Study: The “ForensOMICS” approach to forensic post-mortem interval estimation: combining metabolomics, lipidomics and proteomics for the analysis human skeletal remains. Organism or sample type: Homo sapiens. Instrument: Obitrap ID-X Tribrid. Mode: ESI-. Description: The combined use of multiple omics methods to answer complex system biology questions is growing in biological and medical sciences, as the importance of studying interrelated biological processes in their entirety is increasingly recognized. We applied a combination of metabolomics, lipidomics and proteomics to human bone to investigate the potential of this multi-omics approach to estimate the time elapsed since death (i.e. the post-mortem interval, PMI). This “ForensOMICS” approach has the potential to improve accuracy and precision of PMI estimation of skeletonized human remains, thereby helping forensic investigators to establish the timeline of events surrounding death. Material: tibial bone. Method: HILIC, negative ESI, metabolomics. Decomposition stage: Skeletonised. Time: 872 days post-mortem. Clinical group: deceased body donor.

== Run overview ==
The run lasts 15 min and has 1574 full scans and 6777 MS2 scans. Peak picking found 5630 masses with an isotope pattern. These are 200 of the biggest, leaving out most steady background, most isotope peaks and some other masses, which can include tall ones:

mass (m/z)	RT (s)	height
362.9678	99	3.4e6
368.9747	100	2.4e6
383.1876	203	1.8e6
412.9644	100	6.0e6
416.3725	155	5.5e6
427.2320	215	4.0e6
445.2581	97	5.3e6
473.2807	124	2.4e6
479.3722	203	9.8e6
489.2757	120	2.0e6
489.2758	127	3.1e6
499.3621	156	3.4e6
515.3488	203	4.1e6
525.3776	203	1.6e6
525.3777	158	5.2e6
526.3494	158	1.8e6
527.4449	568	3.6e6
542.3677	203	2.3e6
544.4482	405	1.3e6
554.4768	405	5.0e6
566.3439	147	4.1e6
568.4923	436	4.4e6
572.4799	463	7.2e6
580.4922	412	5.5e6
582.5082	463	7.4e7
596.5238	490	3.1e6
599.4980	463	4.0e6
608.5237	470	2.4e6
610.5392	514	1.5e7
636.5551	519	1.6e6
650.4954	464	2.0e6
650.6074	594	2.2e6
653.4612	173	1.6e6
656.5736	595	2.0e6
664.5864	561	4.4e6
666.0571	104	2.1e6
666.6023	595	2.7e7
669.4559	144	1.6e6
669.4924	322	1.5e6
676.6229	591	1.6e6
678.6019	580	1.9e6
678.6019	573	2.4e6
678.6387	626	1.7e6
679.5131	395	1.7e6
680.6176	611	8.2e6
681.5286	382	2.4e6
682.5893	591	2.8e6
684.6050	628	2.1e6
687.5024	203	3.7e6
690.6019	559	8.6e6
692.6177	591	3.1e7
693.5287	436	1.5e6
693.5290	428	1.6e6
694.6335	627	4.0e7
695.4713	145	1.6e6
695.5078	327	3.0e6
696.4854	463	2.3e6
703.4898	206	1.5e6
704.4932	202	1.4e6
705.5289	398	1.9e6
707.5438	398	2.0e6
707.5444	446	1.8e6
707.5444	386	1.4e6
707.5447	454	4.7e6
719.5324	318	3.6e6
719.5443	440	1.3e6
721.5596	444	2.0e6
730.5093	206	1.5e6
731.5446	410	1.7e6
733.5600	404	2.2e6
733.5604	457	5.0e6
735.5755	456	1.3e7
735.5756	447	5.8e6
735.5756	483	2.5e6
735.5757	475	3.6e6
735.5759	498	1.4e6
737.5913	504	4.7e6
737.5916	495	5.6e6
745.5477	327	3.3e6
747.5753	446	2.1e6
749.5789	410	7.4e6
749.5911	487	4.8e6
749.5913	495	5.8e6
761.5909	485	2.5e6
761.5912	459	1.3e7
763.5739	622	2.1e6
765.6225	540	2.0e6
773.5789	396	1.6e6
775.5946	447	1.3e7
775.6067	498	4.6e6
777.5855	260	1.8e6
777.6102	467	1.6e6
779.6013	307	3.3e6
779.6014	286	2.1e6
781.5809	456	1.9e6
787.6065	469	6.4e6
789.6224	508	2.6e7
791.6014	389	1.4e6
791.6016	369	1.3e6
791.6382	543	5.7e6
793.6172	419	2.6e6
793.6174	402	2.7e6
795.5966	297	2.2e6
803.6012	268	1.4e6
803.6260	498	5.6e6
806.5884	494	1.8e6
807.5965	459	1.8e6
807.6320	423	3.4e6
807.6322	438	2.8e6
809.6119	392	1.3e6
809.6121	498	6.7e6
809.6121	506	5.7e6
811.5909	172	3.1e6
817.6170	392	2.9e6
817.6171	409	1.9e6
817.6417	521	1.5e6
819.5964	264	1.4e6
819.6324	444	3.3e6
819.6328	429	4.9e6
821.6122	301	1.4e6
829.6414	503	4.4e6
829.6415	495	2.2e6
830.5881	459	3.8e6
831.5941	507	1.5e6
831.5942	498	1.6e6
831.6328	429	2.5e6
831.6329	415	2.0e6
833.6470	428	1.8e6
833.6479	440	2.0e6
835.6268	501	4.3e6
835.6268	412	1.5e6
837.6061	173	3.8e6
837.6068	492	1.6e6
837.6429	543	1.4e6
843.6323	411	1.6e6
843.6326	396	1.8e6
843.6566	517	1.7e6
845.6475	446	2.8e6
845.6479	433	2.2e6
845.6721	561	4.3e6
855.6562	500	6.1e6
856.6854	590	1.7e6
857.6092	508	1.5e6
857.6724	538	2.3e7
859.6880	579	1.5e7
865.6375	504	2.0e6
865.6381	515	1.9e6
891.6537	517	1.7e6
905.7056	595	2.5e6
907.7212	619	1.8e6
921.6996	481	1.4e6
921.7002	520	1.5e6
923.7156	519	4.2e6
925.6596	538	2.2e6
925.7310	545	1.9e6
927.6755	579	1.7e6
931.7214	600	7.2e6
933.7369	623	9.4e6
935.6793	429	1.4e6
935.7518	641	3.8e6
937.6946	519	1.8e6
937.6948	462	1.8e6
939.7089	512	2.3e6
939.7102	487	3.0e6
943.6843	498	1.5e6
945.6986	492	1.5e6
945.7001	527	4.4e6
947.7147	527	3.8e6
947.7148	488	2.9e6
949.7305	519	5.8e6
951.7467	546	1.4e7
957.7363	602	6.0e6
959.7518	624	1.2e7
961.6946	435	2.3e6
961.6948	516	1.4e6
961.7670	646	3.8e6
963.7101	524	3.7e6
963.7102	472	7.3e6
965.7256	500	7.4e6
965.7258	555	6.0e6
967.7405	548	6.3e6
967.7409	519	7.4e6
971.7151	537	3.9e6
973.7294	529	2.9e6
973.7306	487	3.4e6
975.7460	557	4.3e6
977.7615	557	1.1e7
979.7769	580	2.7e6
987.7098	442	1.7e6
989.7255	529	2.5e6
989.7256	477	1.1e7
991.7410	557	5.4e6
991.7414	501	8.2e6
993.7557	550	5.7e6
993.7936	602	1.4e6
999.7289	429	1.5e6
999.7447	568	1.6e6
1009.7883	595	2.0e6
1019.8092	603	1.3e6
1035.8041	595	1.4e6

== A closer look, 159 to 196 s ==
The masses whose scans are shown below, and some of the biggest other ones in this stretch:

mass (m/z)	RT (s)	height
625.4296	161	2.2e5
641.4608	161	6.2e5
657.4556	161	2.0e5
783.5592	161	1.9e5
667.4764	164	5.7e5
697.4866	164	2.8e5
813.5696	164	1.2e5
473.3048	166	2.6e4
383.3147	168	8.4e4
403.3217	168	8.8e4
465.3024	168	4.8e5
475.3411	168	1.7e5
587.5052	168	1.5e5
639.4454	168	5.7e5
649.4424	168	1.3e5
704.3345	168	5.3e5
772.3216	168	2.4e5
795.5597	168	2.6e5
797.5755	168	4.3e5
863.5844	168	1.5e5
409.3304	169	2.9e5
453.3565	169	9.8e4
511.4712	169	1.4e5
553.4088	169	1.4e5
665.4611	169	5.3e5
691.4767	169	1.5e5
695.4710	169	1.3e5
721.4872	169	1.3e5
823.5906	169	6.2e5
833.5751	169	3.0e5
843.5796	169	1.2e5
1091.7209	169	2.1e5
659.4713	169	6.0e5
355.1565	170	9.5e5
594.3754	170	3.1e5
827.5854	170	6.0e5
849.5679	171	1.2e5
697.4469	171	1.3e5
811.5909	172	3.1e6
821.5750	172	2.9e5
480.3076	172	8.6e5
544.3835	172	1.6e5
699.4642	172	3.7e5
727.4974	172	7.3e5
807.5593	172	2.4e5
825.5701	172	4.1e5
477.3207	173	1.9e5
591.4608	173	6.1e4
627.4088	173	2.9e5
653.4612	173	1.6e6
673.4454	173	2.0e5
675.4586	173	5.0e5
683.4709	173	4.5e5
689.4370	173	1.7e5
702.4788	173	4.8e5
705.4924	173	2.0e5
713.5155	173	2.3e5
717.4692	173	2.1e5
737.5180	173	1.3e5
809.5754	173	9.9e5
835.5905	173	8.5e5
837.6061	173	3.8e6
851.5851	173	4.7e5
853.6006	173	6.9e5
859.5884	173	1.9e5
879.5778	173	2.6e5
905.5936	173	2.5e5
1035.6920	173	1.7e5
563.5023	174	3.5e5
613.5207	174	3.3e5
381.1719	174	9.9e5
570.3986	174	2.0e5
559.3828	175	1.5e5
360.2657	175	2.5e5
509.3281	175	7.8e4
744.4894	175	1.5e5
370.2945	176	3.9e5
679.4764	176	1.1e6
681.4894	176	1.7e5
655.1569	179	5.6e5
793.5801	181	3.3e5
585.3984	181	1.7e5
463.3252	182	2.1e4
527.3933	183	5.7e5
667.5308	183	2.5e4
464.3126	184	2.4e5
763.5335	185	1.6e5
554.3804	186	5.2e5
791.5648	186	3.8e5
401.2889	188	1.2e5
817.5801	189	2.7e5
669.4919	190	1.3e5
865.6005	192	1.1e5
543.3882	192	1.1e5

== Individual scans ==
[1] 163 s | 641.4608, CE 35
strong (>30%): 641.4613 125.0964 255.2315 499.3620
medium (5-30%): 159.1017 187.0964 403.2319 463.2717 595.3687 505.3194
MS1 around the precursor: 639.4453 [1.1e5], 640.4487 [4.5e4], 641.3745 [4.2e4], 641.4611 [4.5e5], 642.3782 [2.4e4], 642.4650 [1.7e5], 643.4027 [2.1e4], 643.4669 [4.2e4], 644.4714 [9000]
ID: Best ion formula, uncertain: C36H65O9-.
Annotated peaks:
- 641.4613: C36H65O9- (precursor)
- 499.3620: C28H51O7-
- 403.2319: C20H35O8-
- 255.2315: C16H31O2-
- 187.0964: C9H15O4-
- 159.1017: C8H15O3-
- 125.0964: C8H13O-

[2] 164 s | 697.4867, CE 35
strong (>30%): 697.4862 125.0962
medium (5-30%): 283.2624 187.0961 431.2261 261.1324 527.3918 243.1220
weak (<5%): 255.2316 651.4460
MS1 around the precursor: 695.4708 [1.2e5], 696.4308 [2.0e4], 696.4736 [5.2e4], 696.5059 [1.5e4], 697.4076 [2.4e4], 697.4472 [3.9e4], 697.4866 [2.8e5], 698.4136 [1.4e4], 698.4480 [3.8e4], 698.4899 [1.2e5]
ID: Best ion formula, uncertain: C39H69O10-.
Annotated peaks:
- 697.4862: C39H69O10- (precursor)
- 651.4460: C37H63O9- loss of C2H6O
- 527.3918: C30H55O7-
- 431.2261: C21H35O9-
- 283.2624: C18H35O2-
- 261.1324: C12H21O6-
- 255.2316: C16H31O2-
- 243.1220: C12H19O5-
- 187.0961: C9H15O4-
- 125.0962: C8H13O-

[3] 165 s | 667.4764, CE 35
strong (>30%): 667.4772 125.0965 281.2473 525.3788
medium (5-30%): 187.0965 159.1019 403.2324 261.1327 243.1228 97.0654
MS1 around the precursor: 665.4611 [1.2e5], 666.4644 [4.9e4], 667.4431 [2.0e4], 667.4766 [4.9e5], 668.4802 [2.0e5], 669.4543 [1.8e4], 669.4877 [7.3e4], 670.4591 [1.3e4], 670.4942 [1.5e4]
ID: Best ion formula, uncertain: C38H67O9-.
Annotated peaks:
- 667.4772: C38H67O9- (precursor)
- 525.3788: C30H53O7-
- 403.2324: C20H35O8-
- 281.2473: C18H33O2-
- 261.1327: C12H21O6-
- 243.1228: C12H19O5-
- 187.0965: C9H15O4-
- 159.1019: C8H15O3-
- 125.0965: C8H13O-
- 97.0654: C6H9O-

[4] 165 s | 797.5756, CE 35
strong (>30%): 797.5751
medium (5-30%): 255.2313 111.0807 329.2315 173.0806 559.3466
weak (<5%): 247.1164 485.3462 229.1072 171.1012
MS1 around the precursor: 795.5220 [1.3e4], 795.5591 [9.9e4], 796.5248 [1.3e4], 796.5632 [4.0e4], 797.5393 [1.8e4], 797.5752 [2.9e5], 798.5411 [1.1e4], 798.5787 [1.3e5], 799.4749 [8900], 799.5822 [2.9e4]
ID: Best ion formula, uncertain: C45H81O11-.
Annotated peaks:
- 797.5751: C45H81O11- (precursor)
- 559.3466: C29H51O10-
- 485.3462: C27H49O7-
- 329.2315: C18H33O5-
- 255.2313: C16H31O2-
- 247.1164: C11H19O6-
- 229.1072: C11H17O5-
- 173.0806: C8H13O4-
- 171.1012: C9H15O3-
- 111.0807: C7H11O-

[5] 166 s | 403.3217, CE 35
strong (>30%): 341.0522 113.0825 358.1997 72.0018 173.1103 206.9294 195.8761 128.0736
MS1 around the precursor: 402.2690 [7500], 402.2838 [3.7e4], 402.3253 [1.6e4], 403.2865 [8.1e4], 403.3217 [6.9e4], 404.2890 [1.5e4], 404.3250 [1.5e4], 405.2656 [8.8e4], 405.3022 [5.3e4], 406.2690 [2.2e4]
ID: Best ion formula, uncertain: C26H43O3-. This ion alone may not settle the call. Much of the strong signal is not assigned to this ion. The spectrum may be mixed.

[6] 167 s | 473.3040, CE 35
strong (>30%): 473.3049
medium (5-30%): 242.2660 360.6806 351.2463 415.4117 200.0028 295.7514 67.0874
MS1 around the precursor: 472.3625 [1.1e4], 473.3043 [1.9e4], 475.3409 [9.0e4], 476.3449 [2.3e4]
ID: Composition C32H41O3-; not identified further. A better scan would help confirm this. Much of the strong signal is not assigned to this ion.

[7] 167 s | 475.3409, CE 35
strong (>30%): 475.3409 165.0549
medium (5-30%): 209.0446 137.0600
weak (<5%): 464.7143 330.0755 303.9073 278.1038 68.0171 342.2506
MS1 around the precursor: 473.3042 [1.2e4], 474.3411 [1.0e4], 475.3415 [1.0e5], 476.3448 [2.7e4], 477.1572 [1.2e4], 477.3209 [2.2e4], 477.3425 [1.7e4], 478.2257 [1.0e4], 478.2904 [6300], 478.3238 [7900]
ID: Best ion formula, uncertain: C29H47O5-. A better scan would help confirm this.
Annotated peaks:
- 475.3409: C29H47O5- (precursor)
- 209.0446: C10H9O5-
- 165.0549: C9H9O3-
- 137.0600: C8H9O2-

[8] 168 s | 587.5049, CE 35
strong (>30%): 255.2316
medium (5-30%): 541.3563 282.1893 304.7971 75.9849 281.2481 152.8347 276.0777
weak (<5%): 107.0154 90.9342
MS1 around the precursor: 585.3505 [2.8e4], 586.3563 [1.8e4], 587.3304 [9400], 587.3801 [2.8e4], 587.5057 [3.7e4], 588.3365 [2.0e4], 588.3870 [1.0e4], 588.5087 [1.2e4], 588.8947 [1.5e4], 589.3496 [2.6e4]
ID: Best ion formula, uncertain: C38H67O4-. A better scan would help confirm this.
Annotated peaks:
- 281.2481: C18H33O2-
- 255.2316: C16H31O2-

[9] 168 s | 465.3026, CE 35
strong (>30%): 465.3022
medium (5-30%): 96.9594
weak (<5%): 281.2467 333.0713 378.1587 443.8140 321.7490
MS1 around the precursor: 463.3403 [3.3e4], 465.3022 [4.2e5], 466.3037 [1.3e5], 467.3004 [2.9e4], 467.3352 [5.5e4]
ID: Tentatively cholesterol sulfate, CC(C)CCCC(C)C1CCC2C3CC=C4CC(OS(=O)(=O)O)CCC4(C)C3CCC12C or a related isomer (C27H46O4S, [M-H]-). Likely class: Steroids and steroid derivatives.
Annotated peaks:
- 465.3022: C27H45O4S- (precursor)
- 281.2467: C18H33O2-
- 96.9594: HO4S-
Possible structures for C27H46O4S [M-H]- (probability):
- cholesterol sulfate, CC(C)CCCC(C)C1CCC2C3CC=C4CC(OS(=O)(=O)O)CCC4(C)C3CCC12C 0.47
- CC(CCC(C)(C)C)C1CCC2C3CC=C4CC(OS(=O)(=O)O)CCC4(C)C3CCC12C 0.08
- CC(C)CCCC(C)C1CC2C3CC=C4CC(OS(=O)(=O)O)CCC4(C)C3CCC2(C)C1 0.05
- CC(C)CCCC(C)C1CCC2C3CC=C4CCCC(OS(=O)(=O)O)C4(C)C3CCC12C 0.04
- not listed 0.36

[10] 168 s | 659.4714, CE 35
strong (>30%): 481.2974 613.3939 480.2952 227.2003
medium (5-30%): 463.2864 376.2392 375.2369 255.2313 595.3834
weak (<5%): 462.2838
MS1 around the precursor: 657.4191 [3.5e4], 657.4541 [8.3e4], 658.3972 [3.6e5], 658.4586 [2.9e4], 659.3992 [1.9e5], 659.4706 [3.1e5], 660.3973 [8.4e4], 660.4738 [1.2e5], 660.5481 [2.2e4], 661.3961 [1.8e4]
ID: Best ion formula, uncertain: C36H67O10-.
Annotated peaks:
- 481.2974: C23H45O10-
- 463.2864: C23H43O9-
- 375.2369: C19H35O7-
- 255.2313: C16H31O2-
- 227.2003: C14H27O2-

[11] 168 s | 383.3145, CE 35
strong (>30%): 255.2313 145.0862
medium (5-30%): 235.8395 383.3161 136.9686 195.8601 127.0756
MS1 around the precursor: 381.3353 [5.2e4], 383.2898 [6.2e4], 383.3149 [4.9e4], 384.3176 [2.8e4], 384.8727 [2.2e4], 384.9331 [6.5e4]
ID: Likely formula C23H44O4 ([M-H]-, ion C23H43O4-). Likely class: Fatty Acyls. The spectrum may be mixed.
Annotated peaks:
- 383.3161: C23H43O4- (precursor)
- 255.2313: C16H31O2-
- 145.0862: C7H13O3-
- 127.0756: C7H11O2-
Possible structures for C23H44O4 [M-H]- (probability):
- CCCCCCCCCCCCCCCC(=O)OC(CCCCC)C(=O)O (in silico) 0.06
- 5-hexadecanoyloxyheptanoic acid, CCCCCCCCCCCCCCCC(=O)OC(CC)CCCC(=O)O 0.05
- CCCCCCCCCCCCCCCC(=O)OCCCCCCC(=O)O (in silico) 0.03
- not listed 0.86

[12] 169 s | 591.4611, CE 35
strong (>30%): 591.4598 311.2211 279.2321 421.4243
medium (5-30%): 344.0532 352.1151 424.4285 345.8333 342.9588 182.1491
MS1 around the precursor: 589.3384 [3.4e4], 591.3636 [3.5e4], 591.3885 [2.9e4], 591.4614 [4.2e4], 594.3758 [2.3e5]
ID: Best ion formula, uncertain: C36H63O6-. A better scan would help confirm this. The spectrum may be mixed.

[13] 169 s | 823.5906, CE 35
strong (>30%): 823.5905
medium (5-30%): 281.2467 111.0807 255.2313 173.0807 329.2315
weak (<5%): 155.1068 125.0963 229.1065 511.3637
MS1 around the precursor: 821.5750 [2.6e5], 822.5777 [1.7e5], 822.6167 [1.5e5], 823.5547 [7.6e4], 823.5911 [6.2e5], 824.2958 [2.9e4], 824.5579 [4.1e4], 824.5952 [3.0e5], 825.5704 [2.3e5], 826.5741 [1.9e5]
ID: Likely formula C47H84O11 ([M-H]-, ion C47H83O11-).
Annotated peaks:
- 823.5905: C47H83O11- (precursor)
- 511.3637: C29H51O7-
- 329.2315: C18H33O5-
- 281.2467: C18H33O2-
- 255.2313: C16H31O2-
- 229.1065: C11H17O5-
- 173.0807: C8H13O4-
- 155.1068: C9H15O2-
- 125.0963: C8H13O-
- 111.0807: C7H11O-

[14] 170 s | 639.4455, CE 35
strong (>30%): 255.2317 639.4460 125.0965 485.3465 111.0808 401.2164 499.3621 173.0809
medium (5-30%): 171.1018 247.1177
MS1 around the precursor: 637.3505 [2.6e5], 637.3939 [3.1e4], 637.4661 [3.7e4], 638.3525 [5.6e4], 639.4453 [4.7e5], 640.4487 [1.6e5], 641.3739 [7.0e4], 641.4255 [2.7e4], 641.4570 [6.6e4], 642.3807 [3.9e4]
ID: Best ion formula, uncertain: C36H63O9-.
Annotated peaks:
- 639.4460: C36H63O9- (precursor)
- 499.3621: C28H51O7-
- 485.3465: C27H49O7-
- 401.2164: C20H33O8-
- 255.2317: C16H31O2-
- 247.1177: C11H19O6-
- 173.0809: C8H13O4-
- 171.1018: C9H15O3-
- 125.0965: C8H13O-
- 111.0808: C7H11O-

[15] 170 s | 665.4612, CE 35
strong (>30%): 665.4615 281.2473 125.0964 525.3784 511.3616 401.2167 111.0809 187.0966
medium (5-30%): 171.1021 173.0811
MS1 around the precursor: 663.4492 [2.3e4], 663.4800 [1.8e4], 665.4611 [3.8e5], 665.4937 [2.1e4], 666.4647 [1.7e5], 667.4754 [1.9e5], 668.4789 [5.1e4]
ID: Best ion formula, uncertain: C38H65O9-.
Annotated peaks:
- 665.4615: C38H65O9- (precursor)
- 525.3784: C30H53O7-
- 511.3616: C29H51O7-
- 401.2167: C20H33O8-
- 281.2473: C18H33O2-
- 187.0966: C9H15O4-
- 173.0811: C8H13O4-
- 171.1021: C9H15O3-
- 125.0964: C8H13O-
- 111.0809: C7H11O-

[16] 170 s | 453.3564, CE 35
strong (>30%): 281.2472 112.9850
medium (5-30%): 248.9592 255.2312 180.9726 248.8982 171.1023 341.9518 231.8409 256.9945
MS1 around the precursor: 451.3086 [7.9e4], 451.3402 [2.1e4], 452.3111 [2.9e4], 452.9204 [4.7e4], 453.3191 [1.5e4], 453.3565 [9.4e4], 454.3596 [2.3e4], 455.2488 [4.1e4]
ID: Best ion formula, uncertain: C27H49O5-. This ion alone may not settle the call.
Annotated peaks:
- 281.2472: C18H33O2-
- 255.2312: C16H31O2-
- 171.1023: C9H15O3-

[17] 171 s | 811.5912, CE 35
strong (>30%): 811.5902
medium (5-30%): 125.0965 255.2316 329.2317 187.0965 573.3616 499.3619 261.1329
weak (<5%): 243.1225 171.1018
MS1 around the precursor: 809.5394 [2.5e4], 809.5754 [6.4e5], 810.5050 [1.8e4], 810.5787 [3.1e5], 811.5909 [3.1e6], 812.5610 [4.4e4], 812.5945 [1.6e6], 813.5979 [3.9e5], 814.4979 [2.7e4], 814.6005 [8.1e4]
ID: Likely formula C46H84O11 ([M-H]-, ion C46H83O11-).
Annotated peaks:
- 811.5902: C46H83O11- (precursor)
- 573.3616: C30H53O10-
- 499.3619: C28H51O7-
- 329.2317: C18H33O5-
- 261.1329: C12H21O6-
- 255.2316: C16H31O2-
- 243.1225: C12H19O5-
- 187.0965: C9H15O4-
- 171.1018: C9H15O3-
- 125.0965: C8H13O-

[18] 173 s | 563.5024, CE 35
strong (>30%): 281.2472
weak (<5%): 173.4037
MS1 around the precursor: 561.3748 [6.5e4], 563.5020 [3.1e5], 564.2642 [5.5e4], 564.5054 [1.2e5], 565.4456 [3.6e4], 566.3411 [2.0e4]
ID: Composition C36H67O4-; not identified further. A better scan would help confirm this.
Annotated peaks:
- 281.2472: C18H33O2-

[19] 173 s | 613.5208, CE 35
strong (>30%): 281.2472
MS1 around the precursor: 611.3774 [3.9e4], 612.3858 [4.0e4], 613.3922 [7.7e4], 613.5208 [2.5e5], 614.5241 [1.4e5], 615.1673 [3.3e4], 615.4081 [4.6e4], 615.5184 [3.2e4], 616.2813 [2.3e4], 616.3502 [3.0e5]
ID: Best ion formula, uncertain: C40H69O4-.
Annotated peaks:
- 281.2472: C18H33O2-

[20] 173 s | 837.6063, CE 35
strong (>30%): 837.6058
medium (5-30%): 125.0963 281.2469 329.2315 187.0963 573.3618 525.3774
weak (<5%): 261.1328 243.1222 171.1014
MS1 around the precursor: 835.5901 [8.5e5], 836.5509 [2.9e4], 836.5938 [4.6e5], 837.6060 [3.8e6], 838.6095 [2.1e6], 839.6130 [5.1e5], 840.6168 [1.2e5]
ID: Likely formula C48H86O11 ([M-H]-, ion C48H85O11-).
Annotated peaks:
- 837.6058: C48H85O11- (precursor)
- 573.3618: C30H53O10-
- 525.3774: C30H53O7-
- 329.2315: C18H33O5-
- 281.2469: C18H33O2-
- 261.1328: C12H21O6-
- 243.1222: C12H19O5-
- 187.0963: C9H15O4-
- 171.1014: C9H15O3-
- 125.0963: C8H13O-

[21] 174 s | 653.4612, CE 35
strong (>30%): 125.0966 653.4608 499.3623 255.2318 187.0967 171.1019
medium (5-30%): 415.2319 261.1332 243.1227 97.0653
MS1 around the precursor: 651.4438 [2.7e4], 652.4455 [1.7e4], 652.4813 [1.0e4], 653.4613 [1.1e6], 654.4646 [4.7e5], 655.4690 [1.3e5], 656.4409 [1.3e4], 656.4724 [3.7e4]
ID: Best ion formula, uncertain: C37H65O9-.
Annotated peaks:
- 653.4608: C37H65O9- (precursor)
- 499.3623: C28H51O7-
- 415.2319: C21H35O8-
- 261.1332: C12H21O6-
- 255.2318: C16H31O2-
- 243.1227: C12H19O5-
- 187.0967: C9H15O4-
- 171.1019: C9H15O3-
- 125.0966: C8H13O-
- 97.0653: C6H9O-

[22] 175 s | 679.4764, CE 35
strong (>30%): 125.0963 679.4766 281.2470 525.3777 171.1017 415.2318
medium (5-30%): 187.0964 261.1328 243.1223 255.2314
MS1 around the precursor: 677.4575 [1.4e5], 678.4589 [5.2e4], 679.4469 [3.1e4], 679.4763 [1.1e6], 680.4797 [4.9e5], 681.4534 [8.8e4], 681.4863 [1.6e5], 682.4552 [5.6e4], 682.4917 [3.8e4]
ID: Best ion formula, uncertain: C39H67O9-.
Annotated peaks:
- 679.4766: C39H67O9- (precursor)
- 525.3777: C30H53O7-
- 415.2318: C21H35O8-
- 281.2470: C18H33O2-
- 261.1328: C12H21O6-
- 255.2314: C16H31O2-
- 243.1223: C12H19O5-
- 187.0964: C9H15O4-
- 171.1017: C9H15O3-
- 125.0963: C8H13O-

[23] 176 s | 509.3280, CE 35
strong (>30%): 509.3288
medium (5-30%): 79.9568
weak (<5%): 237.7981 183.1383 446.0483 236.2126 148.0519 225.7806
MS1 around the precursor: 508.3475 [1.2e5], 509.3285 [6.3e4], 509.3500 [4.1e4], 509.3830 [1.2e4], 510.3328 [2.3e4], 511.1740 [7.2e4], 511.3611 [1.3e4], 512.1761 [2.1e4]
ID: Composition C29H49O5S-; not identified further. Likely class: Prenol lipids. A better scan would help confirm this.
Annotated peaks:
- 509.3288: C29H49O5S- (precursor)
- 183.1383: C11H19O2-

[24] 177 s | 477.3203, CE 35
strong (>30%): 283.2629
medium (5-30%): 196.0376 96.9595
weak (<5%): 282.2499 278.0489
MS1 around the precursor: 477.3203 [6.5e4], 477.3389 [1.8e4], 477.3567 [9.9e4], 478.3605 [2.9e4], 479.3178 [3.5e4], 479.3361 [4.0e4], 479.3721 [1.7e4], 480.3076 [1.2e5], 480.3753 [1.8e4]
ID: Best ion formula, uncertain: C28H45O6-. The spectrum may be mixed.
Annotated peaks:
- 283.2629: C18H35O2-

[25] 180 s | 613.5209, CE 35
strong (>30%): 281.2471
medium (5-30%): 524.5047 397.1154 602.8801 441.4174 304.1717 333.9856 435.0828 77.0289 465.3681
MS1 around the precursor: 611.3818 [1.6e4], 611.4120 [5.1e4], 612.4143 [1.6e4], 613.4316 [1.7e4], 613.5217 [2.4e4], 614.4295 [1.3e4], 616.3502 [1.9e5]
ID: Best ion formula, uncertain: C40H69O4-. A better scan would help confirm this. Much of the strong signal is not assigned to this ion.

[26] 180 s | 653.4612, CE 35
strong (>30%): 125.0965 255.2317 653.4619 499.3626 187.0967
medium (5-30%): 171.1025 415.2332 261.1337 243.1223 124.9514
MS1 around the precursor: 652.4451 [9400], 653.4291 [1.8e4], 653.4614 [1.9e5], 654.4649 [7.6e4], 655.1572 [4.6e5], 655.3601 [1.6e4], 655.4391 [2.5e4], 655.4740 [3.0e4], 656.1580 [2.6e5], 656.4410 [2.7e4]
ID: Best ion formula, uncertain: C37H65O9-.
Annotated peaks:
- 653.4619: C37H65O9- (precursor)
- 499.3626: C28H51O7-
- 415.2332: C21H35O8-
- 261.1337: C12H21O6-
- 255.2317: C16H31O2-
- 243.1223: C12H19O5-
- 187.0967: C9H15O4-
- 171.1025: C9H15O3-
- 125.0965: C8H13O-

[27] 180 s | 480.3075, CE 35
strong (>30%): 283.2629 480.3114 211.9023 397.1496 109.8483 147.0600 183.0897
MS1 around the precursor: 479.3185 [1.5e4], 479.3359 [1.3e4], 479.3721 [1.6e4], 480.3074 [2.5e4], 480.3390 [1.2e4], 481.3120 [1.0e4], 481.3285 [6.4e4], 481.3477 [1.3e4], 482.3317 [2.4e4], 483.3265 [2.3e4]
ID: Tentatively the lipid LPE 18:0 (C23H48NO7P, [M-H]-).

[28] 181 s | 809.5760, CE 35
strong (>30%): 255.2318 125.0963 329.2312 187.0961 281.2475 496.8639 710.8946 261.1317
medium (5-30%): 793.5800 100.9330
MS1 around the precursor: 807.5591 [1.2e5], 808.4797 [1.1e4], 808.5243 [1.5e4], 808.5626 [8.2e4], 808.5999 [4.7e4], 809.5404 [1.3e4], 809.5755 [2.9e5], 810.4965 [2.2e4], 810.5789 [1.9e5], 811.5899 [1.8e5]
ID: Best ion formula, uncertain: C46H81O11-. This ion alone may not settle the call.
Annotated peaks:
- 329.2312: C18H33O5-
- 281.2475: C18H33O2-
- 261.1317: C12H21O6-
- 255.2318: C16H31O2-
- 187.0961: C9H15O4-
- 125.0963: C8H13O-

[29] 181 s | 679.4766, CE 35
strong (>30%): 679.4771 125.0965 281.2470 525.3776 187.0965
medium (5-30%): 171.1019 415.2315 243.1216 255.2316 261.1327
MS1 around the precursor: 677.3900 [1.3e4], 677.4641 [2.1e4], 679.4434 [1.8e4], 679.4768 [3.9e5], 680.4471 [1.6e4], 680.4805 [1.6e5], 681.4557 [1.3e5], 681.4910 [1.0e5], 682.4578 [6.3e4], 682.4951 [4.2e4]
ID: Best ion formula, uncertain: C39H67O9-.
Annotated peaks:
- 679.4771: C39H67O9- (precursor)
- 525.3776: C30H53O7-
- 415.2315: C21H35O8-
- 281.2470: C18H33O2-
- 261.1327: C12H21O6-
- 255.2316: C16H31O2-
- 243.1216: C12H19O5-
- 187.0965: C9H15O4-
- 171.1019: C9H15O3-
- 125.0965: C8H13O-

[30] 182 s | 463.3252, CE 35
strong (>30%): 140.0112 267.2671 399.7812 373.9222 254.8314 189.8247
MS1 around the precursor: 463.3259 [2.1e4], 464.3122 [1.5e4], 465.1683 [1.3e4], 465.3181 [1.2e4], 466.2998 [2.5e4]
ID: Best ion formula, uncertain: C28H47O3S-. This ion alone may not settle the call. Much of the strong signal is not assigned to this ion.

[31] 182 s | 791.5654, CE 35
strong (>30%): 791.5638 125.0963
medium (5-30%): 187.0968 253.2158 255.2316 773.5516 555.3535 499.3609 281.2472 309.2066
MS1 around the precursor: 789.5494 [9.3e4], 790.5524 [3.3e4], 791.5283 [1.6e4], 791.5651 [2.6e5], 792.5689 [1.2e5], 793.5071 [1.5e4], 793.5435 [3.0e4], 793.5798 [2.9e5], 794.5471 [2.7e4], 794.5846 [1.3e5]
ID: Best ion formula, uncertain: C46H79O10-.
Annotated peaks:
- 791.5638: C46H79O10- (precursor)
- 773.5516: C46H77O9- loss of H2O
- 555.3535: C30H51O9-
- 499.3609: C28H51O7-
- 309.2066: C18H29O4-
- 281.2472: C18H33O2-
- 255.2316: C16H31O2-
- 253.2158: C16H29O2-
- 187.0968: C9H15O4-
- 125.0963: C8H13O-

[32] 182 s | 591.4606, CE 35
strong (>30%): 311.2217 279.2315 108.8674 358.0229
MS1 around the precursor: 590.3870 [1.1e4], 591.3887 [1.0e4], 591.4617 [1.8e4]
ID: Best ion formula, uncertain: C36H63O6-.
Annotated peaks:
- 311.2217: C18H31O4-
- 279.2315: C18H31O2-

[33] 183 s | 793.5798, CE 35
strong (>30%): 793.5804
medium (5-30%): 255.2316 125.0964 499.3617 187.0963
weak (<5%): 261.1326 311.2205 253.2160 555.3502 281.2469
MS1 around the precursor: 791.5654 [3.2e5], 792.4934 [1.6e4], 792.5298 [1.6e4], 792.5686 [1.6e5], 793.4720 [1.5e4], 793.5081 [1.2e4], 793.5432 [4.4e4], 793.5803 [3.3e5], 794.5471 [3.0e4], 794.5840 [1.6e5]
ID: Best ion formula, uncertain: C46H81O10-.
Annotated peaks:
- 793.5804: C46H81O10- (precursor)
- 555.3502: C30H51O9-
- 499.3617: C28H51O7-
- 311.2205: C18H31O4-
- 281.2469: C18H33O2-
- 261.1326: C12H21O6-
- 255.2316: C16H31O2-
- 253.2160: C16H29O2-
- 187.0963: C9H15O4-
- 125.0964: C8H13O-

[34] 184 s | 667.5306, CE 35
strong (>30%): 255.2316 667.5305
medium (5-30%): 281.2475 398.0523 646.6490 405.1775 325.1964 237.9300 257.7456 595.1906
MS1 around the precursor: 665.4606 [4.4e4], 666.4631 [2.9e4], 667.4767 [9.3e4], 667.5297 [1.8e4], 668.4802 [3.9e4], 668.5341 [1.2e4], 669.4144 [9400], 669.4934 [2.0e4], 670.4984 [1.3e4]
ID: Tentative formulas, best first: C43H71O5-, score 0.24. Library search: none. The spectrum may be mixed.

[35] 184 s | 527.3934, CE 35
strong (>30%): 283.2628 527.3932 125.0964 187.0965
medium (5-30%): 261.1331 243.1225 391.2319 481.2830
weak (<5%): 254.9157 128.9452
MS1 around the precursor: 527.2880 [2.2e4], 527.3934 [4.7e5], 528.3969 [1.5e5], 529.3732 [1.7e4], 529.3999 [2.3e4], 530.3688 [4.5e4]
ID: Best ion formula, uncertain: C30H55O7-.
Annotated peaks:
- 527.3932: C30H55O7- (precursor)
- 283.2628: C18H35O2-
- 261.1331: C12H21O6-
- 243.1225: C12H19O5-
- 187.0965: C9H15O4-
- 125.0964: C8H13O-

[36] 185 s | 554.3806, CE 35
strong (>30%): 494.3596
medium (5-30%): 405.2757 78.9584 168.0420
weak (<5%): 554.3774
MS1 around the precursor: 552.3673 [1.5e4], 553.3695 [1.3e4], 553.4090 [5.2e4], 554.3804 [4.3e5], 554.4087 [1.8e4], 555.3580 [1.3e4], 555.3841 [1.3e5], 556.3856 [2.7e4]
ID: Tentatively the lipid LPC O-18:0 (C26H56NO6P, [M+HCOO]-).
Annotated peaks:
- 554.3774: C27H57NO8P- (precursor)
- 494.3596: C25H53NO6P- loss of C2H4O2
- 405.2757: C21H42O5P-
- 168.0420: C4H11NO4P-
- 78.9584: O3P-

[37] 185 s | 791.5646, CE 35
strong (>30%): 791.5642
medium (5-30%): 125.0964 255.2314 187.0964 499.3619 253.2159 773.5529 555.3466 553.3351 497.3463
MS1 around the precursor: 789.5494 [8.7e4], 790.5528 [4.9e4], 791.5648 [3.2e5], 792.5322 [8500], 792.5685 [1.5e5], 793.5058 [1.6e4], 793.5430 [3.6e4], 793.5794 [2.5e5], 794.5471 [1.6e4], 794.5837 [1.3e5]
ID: Best ion formula, uncertain: C46H79O10-.
Annotated peaks:
- 791.5642: C46H79O10- (precursor)
- 773.5529: C46H77O9- loss of H2O
- 555.3466: C30H51O9-
- 553.3351: C30H49O9-
- 499.3619: C28H51O7-
- 497.3463: C28H49O7-
- 255.2314: C16H31O2-
- 253.2159: C16H29O2-
- 187.0964: C9H15O4-
- 125.0964: C8H13O-

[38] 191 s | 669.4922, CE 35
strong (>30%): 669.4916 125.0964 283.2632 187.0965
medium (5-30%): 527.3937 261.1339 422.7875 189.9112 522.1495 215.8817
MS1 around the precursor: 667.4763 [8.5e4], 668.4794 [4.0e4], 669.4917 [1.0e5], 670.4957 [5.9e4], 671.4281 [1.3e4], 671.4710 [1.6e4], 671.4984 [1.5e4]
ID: Best ion formula, uncertain: C38H69O9-.
Annotated peaks:
- 669.4916: C38H69O9- (precursor)
- 527.3937: C30H55O7-
- 283.2632: C18H35O2-
- 261.1339: C12H21O6-
- 187.0965: C9H15O4-
- 125.0964: C8H13O-

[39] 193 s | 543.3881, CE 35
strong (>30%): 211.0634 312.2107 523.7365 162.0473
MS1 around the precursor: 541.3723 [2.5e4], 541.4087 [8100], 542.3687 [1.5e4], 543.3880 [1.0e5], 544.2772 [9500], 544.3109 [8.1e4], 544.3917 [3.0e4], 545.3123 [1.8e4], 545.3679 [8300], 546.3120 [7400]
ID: Best ion formula, uncertain: C30H55O8-. This ion alone may not settle the call. Much of the strong signal is not assigned to this ion.

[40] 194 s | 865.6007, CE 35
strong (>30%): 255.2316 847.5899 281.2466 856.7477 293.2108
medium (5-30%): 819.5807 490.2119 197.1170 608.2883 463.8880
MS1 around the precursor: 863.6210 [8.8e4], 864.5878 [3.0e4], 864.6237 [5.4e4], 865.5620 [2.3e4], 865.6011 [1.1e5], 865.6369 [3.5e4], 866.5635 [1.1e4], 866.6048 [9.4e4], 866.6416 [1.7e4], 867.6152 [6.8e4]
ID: Composition C49H85O12-; not identified further. Likely class: Glycerolipids. This ion alone may not settle the call.
Annotated peaks:
- 847.5899: C49H83O11- loss of H2O
- 293.2108: C18H29O3-
- 281.2466: C18H33O2-
- 255.2316: C16H31O2-
- 197.1170: C11H17O3-

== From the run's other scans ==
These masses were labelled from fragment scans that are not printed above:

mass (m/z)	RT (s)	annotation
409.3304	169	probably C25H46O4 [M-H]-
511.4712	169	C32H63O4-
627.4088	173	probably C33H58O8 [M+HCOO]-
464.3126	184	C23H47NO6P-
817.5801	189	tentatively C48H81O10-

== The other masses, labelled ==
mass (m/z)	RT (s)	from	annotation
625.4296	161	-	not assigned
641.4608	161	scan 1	tentatively C36H65O9-
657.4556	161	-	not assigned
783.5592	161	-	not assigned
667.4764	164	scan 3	tentatively C38H67O9-
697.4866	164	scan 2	tentatively C39H69O10-
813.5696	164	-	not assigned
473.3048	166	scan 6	probably C32H41O3- (the spectrum may be mixed)
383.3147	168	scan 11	probably C23H44O4 [M-H]- (the spectrum may be mixed)
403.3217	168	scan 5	tentatively C26H43O3- (the spectrum may be mixed)
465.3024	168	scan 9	tentatively cholesterol sulfate or an isomer, C27H46O4S [M-H]-
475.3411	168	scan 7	tentatively C29H47O5-
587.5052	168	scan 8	tentatively C38H67O4-
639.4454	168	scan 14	tentatively C36H63O9-
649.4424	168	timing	probably [M+Cl]- of the molecule that gives 659.4713 (tentatively C35H66O8)
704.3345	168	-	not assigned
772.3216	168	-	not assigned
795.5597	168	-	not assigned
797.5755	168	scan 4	tentatively C45H81O11-
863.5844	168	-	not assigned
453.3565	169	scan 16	tentatively C27H49O5-
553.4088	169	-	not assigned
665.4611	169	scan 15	tentatively C38H65O9-
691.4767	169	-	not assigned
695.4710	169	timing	probably [M-H+CH3COONa]- of the molecule that gives 659.4713 (tentatively C35H66O8)
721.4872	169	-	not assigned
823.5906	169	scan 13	probably C47H84O11 [M-H]-
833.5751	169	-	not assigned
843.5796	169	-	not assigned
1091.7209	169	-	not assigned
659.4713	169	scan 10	tentatively C36H67O10-, which with 649.4424 and 695.4710 fits [M+HCOO]- of C35H66O8
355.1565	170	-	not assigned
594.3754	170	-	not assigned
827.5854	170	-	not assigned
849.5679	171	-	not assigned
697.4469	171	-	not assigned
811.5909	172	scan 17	probably C46H84O11 [M-H]-
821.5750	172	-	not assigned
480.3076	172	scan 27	tentatively LPE 18:0, C23H48NO7P [M-H]-
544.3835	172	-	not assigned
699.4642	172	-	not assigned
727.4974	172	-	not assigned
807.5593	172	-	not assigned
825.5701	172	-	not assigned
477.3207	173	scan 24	tentatively C28H45O6- (the spectrum may be mixed)
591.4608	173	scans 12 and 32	tentatively C36H63O6- (the spectrum may be mixed)
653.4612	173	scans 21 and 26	tentatively C37H65O9-
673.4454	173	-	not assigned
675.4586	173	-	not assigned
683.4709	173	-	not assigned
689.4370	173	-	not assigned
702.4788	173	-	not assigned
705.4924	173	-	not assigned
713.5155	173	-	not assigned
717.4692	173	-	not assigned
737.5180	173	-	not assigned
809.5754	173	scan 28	tentatively C46H81O11-
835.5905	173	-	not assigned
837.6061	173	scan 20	probably C48H86O11 [M-H]-
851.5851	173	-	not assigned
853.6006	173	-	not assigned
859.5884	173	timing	probably [M+Na-2H]- of the molecule that gives 837.6061 (C48H86O11)
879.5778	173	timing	probably [M-H+HCOONa]- of the molecule that gives 811.5909 (C46H84O11)
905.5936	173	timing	probably [M-H+HCOONa]- of the molecule that gives 837.6061 (C48H86O11)
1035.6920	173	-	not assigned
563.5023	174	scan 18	probably C36H67O4-
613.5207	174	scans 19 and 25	tentatively C40H69O4-
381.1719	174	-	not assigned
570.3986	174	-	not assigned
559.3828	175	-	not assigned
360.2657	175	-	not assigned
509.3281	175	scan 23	probably C29H49O5S-
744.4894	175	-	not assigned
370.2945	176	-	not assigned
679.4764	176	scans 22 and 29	tentatively C39H67O9-
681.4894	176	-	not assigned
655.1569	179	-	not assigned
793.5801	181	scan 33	tentatively C46H81O10-
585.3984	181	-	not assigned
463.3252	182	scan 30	tentatively C28H47O3S- (the spectrum may be mixed)
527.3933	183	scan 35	tentatively C30H55O7-
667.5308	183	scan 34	not assigned
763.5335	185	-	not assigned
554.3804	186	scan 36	tentatively LPC O-18:0, C26H56NO6P [M+HCOO]-
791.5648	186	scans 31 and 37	tentatively C46H79O10-
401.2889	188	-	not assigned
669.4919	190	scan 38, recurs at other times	tentatively C38H69O9- (perhaps background, or a peak's tail)
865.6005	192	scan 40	probably C49H85O12-
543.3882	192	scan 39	tentatively C30H55O8- (the spectrum may be mixed)

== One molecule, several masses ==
- At 169 s, 3 masses probably come from one molecule, C35H66O8: 659.4713 [M+HCOO]-, 649.4424 [M+Cl]- and 695.4710 [M-H+CH3COONa]-.
- At 172 s, 2 masses probably come from one molecule, C46H84O11: 811.5909 [M-H]- and 879.5778 [M-H+HCOONa]-.
- At 173 s, 3 masses probably come from one molecule, C48H86O11: 837.6061 [M-H]-, 859.5884 [M+Na-2H]- and 905.5936 [M-H+HCOONa]-.